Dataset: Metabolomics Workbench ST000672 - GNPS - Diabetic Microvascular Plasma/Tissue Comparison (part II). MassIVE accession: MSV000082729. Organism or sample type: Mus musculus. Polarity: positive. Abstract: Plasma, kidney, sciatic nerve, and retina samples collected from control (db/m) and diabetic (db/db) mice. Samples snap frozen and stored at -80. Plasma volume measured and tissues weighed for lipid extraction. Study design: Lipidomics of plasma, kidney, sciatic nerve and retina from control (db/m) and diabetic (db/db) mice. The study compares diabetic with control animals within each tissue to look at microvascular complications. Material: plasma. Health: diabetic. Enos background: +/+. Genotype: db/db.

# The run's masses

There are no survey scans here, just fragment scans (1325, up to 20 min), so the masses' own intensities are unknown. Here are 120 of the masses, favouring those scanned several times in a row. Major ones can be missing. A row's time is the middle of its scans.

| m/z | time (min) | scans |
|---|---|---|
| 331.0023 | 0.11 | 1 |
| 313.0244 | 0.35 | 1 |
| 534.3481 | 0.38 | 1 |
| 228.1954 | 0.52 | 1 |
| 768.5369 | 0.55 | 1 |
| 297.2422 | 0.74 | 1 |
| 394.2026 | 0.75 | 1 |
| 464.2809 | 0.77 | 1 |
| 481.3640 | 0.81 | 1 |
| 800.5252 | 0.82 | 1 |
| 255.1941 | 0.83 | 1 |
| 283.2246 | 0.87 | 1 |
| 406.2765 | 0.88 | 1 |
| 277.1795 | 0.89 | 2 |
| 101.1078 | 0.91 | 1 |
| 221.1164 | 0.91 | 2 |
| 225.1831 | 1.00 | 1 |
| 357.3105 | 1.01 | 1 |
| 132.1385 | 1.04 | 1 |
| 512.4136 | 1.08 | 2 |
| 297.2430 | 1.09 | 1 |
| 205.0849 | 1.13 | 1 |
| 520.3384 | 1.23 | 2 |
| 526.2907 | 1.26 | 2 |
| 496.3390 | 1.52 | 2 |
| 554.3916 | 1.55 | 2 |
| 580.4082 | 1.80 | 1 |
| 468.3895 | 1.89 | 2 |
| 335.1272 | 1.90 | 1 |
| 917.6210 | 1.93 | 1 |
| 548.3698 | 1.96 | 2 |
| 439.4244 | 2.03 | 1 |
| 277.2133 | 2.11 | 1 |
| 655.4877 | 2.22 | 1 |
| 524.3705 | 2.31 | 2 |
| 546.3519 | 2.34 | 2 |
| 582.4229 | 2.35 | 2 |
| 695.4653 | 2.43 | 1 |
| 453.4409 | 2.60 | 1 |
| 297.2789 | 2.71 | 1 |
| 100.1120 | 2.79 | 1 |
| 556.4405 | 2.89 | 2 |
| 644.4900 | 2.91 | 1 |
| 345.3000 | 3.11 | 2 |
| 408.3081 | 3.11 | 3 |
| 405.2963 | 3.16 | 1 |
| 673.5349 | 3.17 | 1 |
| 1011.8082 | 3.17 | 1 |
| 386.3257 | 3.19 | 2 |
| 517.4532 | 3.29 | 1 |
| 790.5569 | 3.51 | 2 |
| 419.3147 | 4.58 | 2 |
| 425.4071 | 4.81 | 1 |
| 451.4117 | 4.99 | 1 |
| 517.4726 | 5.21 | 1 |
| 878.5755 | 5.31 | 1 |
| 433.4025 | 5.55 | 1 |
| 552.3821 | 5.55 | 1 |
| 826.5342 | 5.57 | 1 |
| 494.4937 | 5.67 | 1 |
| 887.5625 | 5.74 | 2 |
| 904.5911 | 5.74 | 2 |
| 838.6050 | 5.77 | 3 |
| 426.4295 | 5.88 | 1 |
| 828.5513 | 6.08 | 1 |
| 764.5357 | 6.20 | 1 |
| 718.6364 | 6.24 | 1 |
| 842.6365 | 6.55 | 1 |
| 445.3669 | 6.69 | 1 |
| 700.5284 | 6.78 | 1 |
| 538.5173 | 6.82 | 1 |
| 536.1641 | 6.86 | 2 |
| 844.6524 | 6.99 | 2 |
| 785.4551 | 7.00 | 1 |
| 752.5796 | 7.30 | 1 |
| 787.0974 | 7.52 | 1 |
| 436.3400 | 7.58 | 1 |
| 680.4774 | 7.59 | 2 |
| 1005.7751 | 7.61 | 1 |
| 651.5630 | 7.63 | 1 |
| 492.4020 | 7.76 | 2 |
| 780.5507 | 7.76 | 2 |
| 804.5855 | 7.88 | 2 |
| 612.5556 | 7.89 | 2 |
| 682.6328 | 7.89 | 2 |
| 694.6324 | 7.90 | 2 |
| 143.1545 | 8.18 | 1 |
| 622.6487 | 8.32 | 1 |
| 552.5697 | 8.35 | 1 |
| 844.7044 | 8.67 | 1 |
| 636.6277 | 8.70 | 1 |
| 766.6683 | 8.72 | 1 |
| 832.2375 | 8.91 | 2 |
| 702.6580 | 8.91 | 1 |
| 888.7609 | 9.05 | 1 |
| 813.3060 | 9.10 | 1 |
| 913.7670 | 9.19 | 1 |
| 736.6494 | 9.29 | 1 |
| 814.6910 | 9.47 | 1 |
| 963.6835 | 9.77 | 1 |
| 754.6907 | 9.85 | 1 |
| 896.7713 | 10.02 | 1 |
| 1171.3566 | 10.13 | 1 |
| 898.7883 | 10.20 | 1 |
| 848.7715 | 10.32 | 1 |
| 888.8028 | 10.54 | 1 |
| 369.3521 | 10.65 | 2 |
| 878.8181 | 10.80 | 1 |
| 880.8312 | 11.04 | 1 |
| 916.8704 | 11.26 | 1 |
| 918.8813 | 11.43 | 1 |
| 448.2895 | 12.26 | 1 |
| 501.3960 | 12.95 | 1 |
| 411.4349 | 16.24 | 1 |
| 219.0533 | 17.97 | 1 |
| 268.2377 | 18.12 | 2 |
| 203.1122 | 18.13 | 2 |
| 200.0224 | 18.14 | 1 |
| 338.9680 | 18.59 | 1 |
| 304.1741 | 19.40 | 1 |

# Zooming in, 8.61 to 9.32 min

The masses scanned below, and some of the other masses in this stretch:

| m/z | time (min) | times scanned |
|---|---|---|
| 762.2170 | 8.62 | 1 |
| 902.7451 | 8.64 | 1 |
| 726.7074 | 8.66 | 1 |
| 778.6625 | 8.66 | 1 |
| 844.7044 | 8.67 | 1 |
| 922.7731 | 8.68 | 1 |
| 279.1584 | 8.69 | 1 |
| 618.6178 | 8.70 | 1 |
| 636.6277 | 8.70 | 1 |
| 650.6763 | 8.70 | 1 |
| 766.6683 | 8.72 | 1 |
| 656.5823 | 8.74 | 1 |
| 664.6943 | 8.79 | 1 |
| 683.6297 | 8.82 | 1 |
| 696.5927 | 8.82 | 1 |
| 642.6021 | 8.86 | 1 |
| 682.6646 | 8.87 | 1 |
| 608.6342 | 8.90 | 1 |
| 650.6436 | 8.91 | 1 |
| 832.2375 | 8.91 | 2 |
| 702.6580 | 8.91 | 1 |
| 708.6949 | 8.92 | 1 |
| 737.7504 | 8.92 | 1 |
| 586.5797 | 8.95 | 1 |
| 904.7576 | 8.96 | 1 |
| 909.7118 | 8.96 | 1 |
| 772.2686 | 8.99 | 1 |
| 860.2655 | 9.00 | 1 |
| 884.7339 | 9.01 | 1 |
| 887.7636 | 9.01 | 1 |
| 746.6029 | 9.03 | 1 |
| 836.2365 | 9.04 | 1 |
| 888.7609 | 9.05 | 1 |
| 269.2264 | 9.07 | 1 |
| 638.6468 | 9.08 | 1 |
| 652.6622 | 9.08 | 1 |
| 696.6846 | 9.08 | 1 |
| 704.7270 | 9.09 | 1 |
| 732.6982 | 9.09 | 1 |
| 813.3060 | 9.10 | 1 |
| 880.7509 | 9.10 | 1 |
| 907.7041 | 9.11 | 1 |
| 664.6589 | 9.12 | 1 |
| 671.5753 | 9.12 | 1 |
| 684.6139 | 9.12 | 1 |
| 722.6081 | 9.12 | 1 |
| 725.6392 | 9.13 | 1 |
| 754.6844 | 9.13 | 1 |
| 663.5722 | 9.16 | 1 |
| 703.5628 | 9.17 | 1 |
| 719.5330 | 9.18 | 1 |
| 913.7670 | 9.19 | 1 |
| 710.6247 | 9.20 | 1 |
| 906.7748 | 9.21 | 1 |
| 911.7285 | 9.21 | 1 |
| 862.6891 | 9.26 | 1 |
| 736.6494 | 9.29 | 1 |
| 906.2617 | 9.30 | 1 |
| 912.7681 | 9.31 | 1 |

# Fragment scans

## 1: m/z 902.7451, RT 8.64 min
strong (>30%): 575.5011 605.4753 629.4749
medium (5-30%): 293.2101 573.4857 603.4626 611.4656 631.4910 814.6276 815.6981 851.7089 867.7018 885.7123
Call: Ion formula probably C55H100NO8+.
Peak assignments: 293.2101: C18H29O3+; 573.4857: C37H65O4+; 575.5011: C37H67O4+; 603.4626: C37H63O6+; 605.4753: C37H65O6+; 629.4749: C39H65O6+; 631.4910: C39H67O6+; 867.7018: C55H95O7+; 885.7123: C55H97O8+

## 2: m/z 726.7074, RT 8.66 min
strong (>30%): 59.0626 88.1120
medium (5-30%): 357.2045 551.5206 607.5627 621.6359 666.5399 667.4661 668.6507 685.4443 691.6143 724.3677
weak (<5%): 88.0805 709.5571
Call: Ion formula probably C49H92NO2+. This scan alone may not settle the call.
Peak assignments: 621.6359: C45H81+

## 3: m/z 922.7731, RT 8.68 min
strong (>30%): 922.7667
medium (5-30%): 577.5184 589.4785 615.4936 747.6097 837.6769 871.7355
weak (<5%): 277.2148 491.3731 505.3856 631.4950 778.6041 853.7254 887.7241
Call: Ion formula probably C55H104NO9+.
Peak assignments: 277.2148: C18H29O2+; 491.3731: C30H51O5+; 577.5184: C37H69O4+; 747.6097: C46H83O7+; 837.6769: C50H93O9+; 922.7667: precursor

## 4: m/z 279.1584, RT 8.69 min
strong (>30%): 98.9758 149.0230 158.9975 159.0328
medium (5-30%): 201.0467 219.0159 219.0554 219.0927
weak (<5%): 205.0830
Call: Probably not a sample metabolite as such: calcium adduct ion, CaC10H27N2O4+.

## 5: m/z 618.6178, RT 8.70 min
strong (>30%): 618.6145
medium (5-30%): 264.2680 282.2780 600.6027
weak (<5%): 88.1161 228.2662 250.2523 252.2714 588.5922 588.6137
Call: Composition C41H80NO2+; not identified further. Class: Sphingolipids.
Peak assignments: 250.2523: C17H32N+; 252.2714: C17H34N+; 264.2680: C18H34N+; 282.2780: C18H36NO+; 588.6137: C40H78NO+; 618.6145: precursor

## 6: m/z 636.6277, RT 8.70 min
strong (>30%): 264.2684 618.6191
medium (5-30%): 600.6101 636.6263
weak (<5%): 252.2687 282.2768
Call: Level 3: Cer 18:1;O2/23:0 | C41H81NO3 | [M+H]+. Double-bond positions are not determined.
Peak assignments: 252.2687: C17H34N+; 264.2684: C18H34N+; 600.6101: C41H78NO+; 618.6191: C41H80NO2+; 636.6263: precursor

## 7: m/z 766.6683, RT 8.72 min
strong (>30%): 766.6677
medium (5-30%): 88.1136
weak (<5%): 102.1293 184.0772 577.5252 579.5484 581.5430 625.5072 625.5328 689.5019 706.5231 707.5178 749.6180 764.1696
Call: Low-mass fragments fit 102.1293 C6H16N+, 88.1136 C5H14N+.

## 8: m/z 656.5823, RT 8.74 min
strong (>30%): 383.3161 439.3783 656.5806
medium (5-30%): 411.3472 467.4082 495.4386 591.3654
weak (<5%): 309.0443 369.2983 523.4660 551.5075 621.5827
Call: Level 3: TG 36:0 | C39H74O6 | [M+NH4]+. Only the total of carbons and double bonds is known.
Peak assignments: 369.2983: C22H41O4+; 383.3161: C23H43O4+; 411.3472: C25H47O4+; 439.3783: C27H51O4+; 467.4082: C29H55O4+; 495.4386: C31H59O4+; 656.5806: precursor

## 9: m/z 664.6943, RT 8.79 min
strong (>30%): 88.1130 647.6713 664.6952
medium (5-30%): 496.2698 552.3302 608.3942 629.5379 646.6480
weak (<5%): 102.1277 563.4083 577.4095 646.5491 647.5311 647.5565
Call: Neutral losses: NH3 to 647.6713. Low-mass fragments fit 102.1277 C6H16N+, 88.1130 C5H14N+.

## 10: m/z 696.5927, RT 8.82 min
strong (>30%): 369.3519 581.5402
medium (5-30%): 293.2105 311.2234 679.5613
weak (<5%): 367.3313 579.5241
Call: Composition C45H78NO4+; not identified further. Class: Steroids and steroid derivatives.
Peak assignments: 293.2105: C18H29O3+; 311.2234: C18H31O4+; 369.3519: C27H45+; 679.5613: C45H75O4+

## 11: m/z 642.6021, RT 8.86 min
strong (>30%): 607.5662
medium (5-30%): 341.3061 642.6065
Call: Ion formula probably C39H80NO5+.
Peak assignments: 341.3061: C21H41O3+; 607.5662: C39H75O4+; 642.6065: precursor

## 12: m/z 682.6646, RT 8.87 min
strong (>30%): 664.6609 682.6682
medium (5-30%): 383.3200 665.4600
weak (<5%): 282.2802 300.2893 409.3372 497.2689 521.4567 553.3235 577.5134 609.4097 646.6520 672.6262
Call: Tentatively the lipid Cer 43:0;O3 (C43H87NO4, [M+H]+).
Peak assignments: 282.2802: C18H36NO+; 300.2893: C18H38NO2+; 646.6520: C43H84NO2+; 664.6609: C43H86NO3+; 682.6682: precursor

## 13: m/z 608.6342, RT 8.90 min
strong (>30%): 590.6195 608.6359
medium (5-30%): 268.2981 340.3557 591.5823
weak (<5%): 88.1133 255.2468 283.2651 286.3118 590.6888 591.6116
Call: Composition C40H82NO2+; not identified further. Class: Fatty Acyls.
Peak assignments: 88.1133: C5H14N+; 268.2981: C18H38N+; 283.2651: C18H35O2+; 286.3118: C18H40NO+; 340.3557: C22H46NO+; 590.6195: C40H80NO+; 591.6116: C40H79O2+; 608.6359: precursor

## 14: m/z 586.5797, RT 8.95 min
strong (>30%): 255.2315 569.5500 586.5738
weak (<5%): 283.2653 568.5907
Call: Candidate ion formulas, none certain: C36H76NO4+ 0.62. Top candidate: [M+NH4]+ of C36H72O4. Under C36H76NO4+: assigned product ions: 569.5500 C36H73O4+, 283.2653 C18H35O2+, 255.2315 C16H31O2+.

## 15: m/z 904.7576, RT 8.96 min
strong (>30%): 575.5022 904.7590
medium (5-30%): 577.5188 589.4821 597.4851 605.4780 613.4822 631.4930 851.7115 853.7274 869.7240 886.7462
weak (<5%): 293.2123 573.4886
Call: Composition C55H102NO8+; not identified further. Class: Glycerolipids.
Peak assignments: 293.2123: C18H29O3+; 573.4886: C37H65O4+; 575.5022: C37H67O4+; 577.5188: C37H69O4+; 589.4821: C37H65O5+; 605.4780: C37H65O6+; 631.4930: C39H67O6+; 851.7115: C55H95O6+; 869.7240: C55H97O7+; 886.7462: C55H100NO7+; 904.7590: precursor

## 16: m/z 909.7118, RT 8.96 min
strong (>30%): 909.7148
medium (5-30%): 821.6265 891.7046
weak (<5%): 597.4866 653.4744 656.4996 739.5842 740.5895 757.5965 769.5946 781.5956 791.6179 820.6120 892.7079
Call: Ion formula probably C55H98NaO8+.
Peak assignments: 653.4744: C39H66NaO6+; 781.5956: C47H82NaO7+; 791.6179: C49H84NaO6+; 821.6265: C50H86NaO7+; 891.7046: C55H96NaO7+; 909.7148: precursor

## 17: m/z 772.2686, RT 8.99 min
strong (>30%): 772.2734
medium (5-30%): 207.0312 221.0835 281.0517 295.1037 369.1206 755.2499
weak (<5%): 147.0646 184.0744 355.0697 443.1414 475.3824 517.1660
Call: Reads as siloxane background ion.

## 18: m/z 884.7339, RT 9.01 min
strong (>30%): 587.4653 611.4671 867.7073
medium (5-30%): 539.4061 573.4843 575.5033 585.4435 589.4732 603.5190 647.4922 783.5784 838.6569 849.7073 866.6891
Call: C55H98NO7+; most likely C55H94O7 as [M+NH4]+. No structure assigned. Class: Glycerolipids.
Peak assignments: 539.4061: C35H55O4+; 573.4843: C37H65O4+; 575.5033: C37H67O4+; 587.4653: C37H63O5+; 603.5190: C35H71O7+; 611.4671: C39H63O5+; 647.4922: C39H67O7+; 867.7073: C55H95O7+

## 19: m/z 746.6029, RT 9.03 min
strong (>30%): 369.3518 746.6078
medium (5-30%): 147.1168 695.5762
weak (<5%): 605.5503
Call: Probably CE 22:6;O2, C49H76O4, as [M+NH4]+.
Peak assignments: 147.1168: C11H15+; 369.3518: C27H45+; 605.5503: C39H73O4+; 746.6078: precursor

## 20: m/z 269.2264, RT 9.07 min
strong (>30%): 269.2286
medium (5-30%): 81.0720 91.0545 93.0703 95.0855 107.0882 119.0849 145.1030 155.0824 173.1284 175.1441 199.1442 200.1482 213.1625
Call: Composition C20H29+; not identified further.

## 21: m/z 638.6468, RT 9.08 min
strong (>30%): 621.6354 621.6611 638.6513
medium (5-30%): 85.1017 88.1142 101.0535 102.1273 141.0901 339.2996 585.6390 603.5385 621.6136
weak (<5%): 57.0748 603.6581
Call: Low-mass fragments fit 102.1273 C6H16N+, 85.1017 C6H13+.

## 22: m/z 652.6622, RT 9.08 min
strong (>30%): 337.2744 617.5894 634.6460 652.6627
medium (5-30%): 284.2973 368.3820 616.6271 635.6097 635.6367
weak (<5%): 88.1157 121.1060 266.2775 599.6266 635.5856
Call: Ion formula probably C42H86NO3+. This scan alone may not settle the call.

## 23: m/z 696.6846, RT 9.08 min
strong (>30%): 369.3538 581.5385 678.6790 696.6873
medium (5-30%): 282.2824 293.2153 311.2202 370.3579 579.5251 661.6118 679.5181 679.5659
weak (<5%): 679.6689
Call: Ion formula probably C44H90NO4+.

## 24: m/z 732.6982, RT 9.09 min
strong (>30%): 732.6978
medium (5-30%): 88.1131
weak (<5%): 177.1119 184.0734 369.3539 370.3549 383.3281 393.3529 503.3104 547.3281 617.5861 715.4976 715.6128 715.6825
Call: Low-mass fragments fit 88.1131 C5H14N+. Candidate ion formulas, none certain: C46H90N3O3+ 0.35.

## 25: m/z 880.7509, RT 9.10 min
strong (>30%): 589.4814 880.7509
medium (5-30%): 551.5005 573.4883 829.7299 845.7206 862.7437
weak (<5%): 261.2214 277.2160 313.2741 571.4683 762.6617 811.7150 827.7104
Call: Neutral losses: H2O to 862.7437, H2O + NH3 to 845.7206.

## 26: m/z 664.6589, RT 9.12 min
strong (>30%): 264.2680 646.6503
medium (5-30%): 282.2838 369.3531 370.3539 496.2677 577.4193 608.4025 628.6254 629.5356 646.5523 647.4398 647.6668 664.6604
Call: C43H86NO3+; most likely C43H85NO3 as [M+H]+. No structure assigned. Class: Sphingolipids.
Peak assignments: 264.2680: C18H34N+; 646.6503: C43H84NO2+; 664.6604: precursor

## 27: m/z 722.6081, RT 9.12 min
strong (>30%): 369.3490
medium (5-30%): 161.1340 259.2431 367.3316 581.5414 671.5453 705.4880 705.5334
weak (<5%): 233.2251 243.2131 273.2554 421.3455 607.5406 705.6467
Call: Ion formula probably C47H80NO4+.
Peak assignments: 161.1340: C12H17+; 233.2251: C17H29+; 243.2131: C18H27+; 259.2431: C19H31+; 369.3490: C27H45+; 421.3455: C30H45O+

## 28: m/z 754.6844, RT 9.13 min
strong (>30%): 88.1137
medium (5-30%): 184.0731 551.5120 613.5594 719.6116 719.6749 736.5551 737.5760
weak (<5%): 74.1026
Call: Ion formula probably C46H92NO6+. This scan alone may not settle the call.

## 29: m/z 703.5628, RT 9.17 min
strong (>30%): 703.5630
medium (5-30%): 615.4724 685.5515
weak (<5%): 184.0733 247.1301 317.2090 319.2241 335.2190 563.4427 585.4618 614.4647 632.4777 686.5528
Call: Probably CE 18:2;O2, C45H76O4, as [M+Na]+. This ion alone may not settle the call.
Peak assignments: 247.1301: C13H20NaO3+; 319.2241: C18H32NaO3+; 335.2190: C18H32NaO4+; 585.4618: C39H62NaO2+; 615.4724: C40H64NaO3+; 685.5515: C45H74NaO3+; 703.5630: precursor

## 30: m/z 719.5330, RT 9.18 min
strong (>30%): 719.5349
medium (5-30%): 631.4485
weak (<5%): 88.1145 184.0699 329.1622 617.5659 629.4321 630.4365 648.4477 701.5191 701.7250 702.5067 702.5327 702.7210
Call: Appears at about the same time as scan 29, and together they fit one molecule, C45H76O4, as [M+Na]+ there and [M+K]+ here. So this ion is probably C45H76KO4+.
Peak assignments: 617.5659: C44H73O+; 631.4485: C40H64KO3+; 719.5349: precursor

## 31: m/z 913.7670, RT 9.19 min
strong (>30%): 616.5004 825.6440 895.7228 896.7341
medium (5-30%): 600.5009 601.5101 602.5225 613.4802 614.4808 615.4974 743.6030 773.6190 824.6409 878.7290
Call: Ion formula probably C57H102NO7+. What was isolated is the M+1 isotope of that ion.

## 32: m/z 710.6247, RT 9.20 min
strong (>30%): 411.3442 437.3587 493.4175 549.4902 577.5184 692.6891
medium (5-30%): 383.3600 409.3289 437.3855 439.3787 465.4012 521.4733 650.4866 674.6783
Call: Composition C43H84NO6+; not identified further. Class: Glycerolipids.
Peak assignments: 409.3289: C25H45O4+; 411.3442: C25H47O4+; 439.3787: C27H51O4+; 549.4902: C35H65O4+; 577.5184: C37H69O4+

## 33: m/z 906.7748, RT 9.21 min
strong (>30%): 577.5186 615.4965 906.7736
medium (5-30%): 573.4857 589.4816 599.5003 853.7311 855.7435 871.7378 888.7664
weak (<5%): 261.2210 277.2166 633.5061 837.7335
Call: Ion formula probably C55H104NO8+.
Peak assignments: 261.2210: C18H29O+; 277.2166: C18H29O2+; 573.4857: C37H65O4+; 577.5186: C37H69O4+; 589.4816: C37H65O5+; 633.5061: C39H69O6+; 853.7311: C55H97O6+; 871.7378: C55H99O7+; 888.7664: C55H102NO7+; 906.7736: precursor

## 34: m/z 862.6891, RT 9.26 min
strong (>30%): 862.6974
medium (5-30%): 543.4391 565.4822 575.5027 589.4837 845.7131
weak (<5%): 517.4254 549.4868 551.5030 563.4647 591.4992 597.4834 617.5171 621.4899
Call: Ion formula probably C55H92NO6+.
Peak assignments: 517.4254: C33H57O4+; 543.4391: C35H59O4+; 549.4868: C35H65O4+; 551.5030: C35H67O4+; 563.4647: C35H63O5+; 565.4822: C35H65O5+; 575.5027: C37H67O4+; 589.4837: C37H65O5+; 591.4992: C37H67O5+; 617.5171: C39H69O5+; 621.4899: C41H65O4+; 862.6974: precursor

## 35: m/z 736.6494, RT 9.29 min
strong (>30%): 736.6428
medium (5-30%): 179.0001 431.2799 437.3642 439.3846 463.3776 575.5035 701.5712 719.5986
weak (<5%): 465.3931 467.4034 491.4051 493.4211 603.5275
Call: Ion formula probably C45H86NO6+.

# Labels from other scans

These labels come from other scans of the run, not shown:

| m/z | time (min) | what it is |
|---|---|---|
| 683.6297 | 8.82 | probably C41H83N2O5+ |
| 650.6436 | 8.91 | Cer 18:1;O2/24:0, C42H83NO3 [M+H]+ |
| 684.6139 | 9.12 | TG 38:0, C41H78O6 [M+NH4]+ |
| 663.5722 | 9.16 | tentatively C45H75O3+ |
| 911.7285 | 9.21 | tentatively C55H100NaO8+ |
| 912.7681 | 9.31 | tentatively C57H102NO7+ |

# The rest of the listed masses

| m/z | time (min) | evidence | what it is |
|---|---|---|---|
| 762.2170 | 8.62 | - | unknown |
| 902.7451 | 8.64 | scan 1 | tentatively C55H100NO8+ |
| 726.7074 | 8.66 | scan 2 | tentatively C49H92NO2+ |
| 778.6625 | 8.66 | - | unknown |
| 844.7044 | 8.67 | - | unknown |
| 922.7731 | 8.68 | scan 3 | tentatively C55H104NO9+ |
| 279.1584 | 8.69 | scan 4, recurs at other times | probably a calcium adduct ion (perhaps background, or a peak's tail) |
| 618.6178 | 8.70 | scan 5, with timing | probably [M+H-H2O]+ of the molecule that gives 636.6277 (Cer 18:1;O2/23:0) |
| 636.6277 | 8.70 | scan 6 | Cer 18:1;O2/23:0, C41H81NO3 [M+H]+ |
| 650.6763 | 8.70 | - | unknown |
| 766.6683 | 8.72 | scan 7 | unknown |
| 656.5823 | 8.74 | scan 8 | TG 36:0, C39H74O6 [M+NH4]+ |
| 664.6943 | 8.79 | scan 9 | unknown |
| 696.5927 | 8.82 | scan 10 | C45H78NO4+ |
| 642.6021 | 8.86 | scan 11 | tentatively C39H80NO5+ |
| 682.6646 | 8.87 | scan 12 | tentatively Cer 43:0;O3, C43H87NO4 [M+H]+ |
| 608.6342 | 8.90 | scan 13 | C40H82NO2+ |
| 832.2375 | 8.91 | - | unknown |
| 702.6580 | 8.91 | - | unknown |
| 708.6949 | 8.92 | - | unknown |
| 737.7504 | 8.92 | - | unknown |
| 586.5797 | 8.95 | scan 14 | unknown |
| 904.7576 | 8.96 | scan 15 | C55H102NO8+ |
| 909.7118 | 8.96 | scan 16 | tentatively C55H98NaO8+ |
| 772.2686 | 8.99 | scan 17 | probably a siloxane background ion |
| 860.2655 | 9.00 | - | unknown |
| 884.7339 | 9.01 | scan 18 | probably C55H94O7 [M+NH4]+ |
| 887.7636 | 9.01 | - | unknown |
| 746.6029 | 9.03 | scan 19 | likely CE 22:6;O2, C49H76O4 [M+NH4]+ |
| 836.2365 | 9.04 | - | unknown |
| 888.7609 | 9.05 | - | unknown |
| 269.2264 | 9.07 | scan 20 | probably C20H29+ |
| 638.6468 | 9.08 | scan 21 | unknown |
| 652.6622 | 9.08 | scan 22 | tentatively C42H86NO3+ |
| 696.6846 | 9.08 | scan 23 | tentatively C44H90NO4+ |
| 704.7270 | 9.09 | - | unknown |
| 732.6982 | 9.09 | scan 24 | unknown |
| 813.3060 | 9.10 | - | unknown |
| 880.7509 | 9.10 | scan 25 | unknown |
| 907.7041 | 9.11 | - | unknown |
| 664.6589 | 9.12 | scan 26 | probably C43H85NO3 [M+H]+ |
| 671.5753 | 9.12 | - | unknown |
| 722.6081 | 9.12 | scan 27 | tentatively C47H80NO4+ |
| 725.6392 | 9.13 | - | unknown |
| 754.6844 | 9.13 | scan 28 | tentatively C46H92NO6+ |
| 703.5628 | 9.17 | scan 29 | likely CE 18:2;O2, C45H76O4 [M+Na]+ |
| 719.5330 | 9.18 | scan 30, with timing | probably [M+K]+ of the molecule that gives 703.5628 (likely CE 18:2;O2) |
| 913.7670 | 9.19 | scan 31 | perhaps an isotope peak of C57H102NO7+ |
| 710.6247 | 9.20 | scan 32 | C43H84NO6+ |
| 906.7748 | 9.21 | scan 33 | tentatively C55H104NO8+ |
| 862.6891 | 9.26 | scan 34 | tentatively C55H92NO6+ |
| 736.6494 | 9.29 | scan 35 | tentatively C45H86NO6+ |
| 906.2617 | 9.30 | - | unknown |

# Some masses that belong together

- At 8.70 min, 2 masses probably come from one molecule, Cer 18:1;O2/23:0 (C41H81NO3): 636.6277 [M+H]+ and 618.6178 [M+H-H2O]+.
- At 9.17 min, 2 masses probably come from one molecule, likely CE 18:2;O2 (C45H76O4): 703.5628 [M+Na]+ and 719.5330 [M+K]+.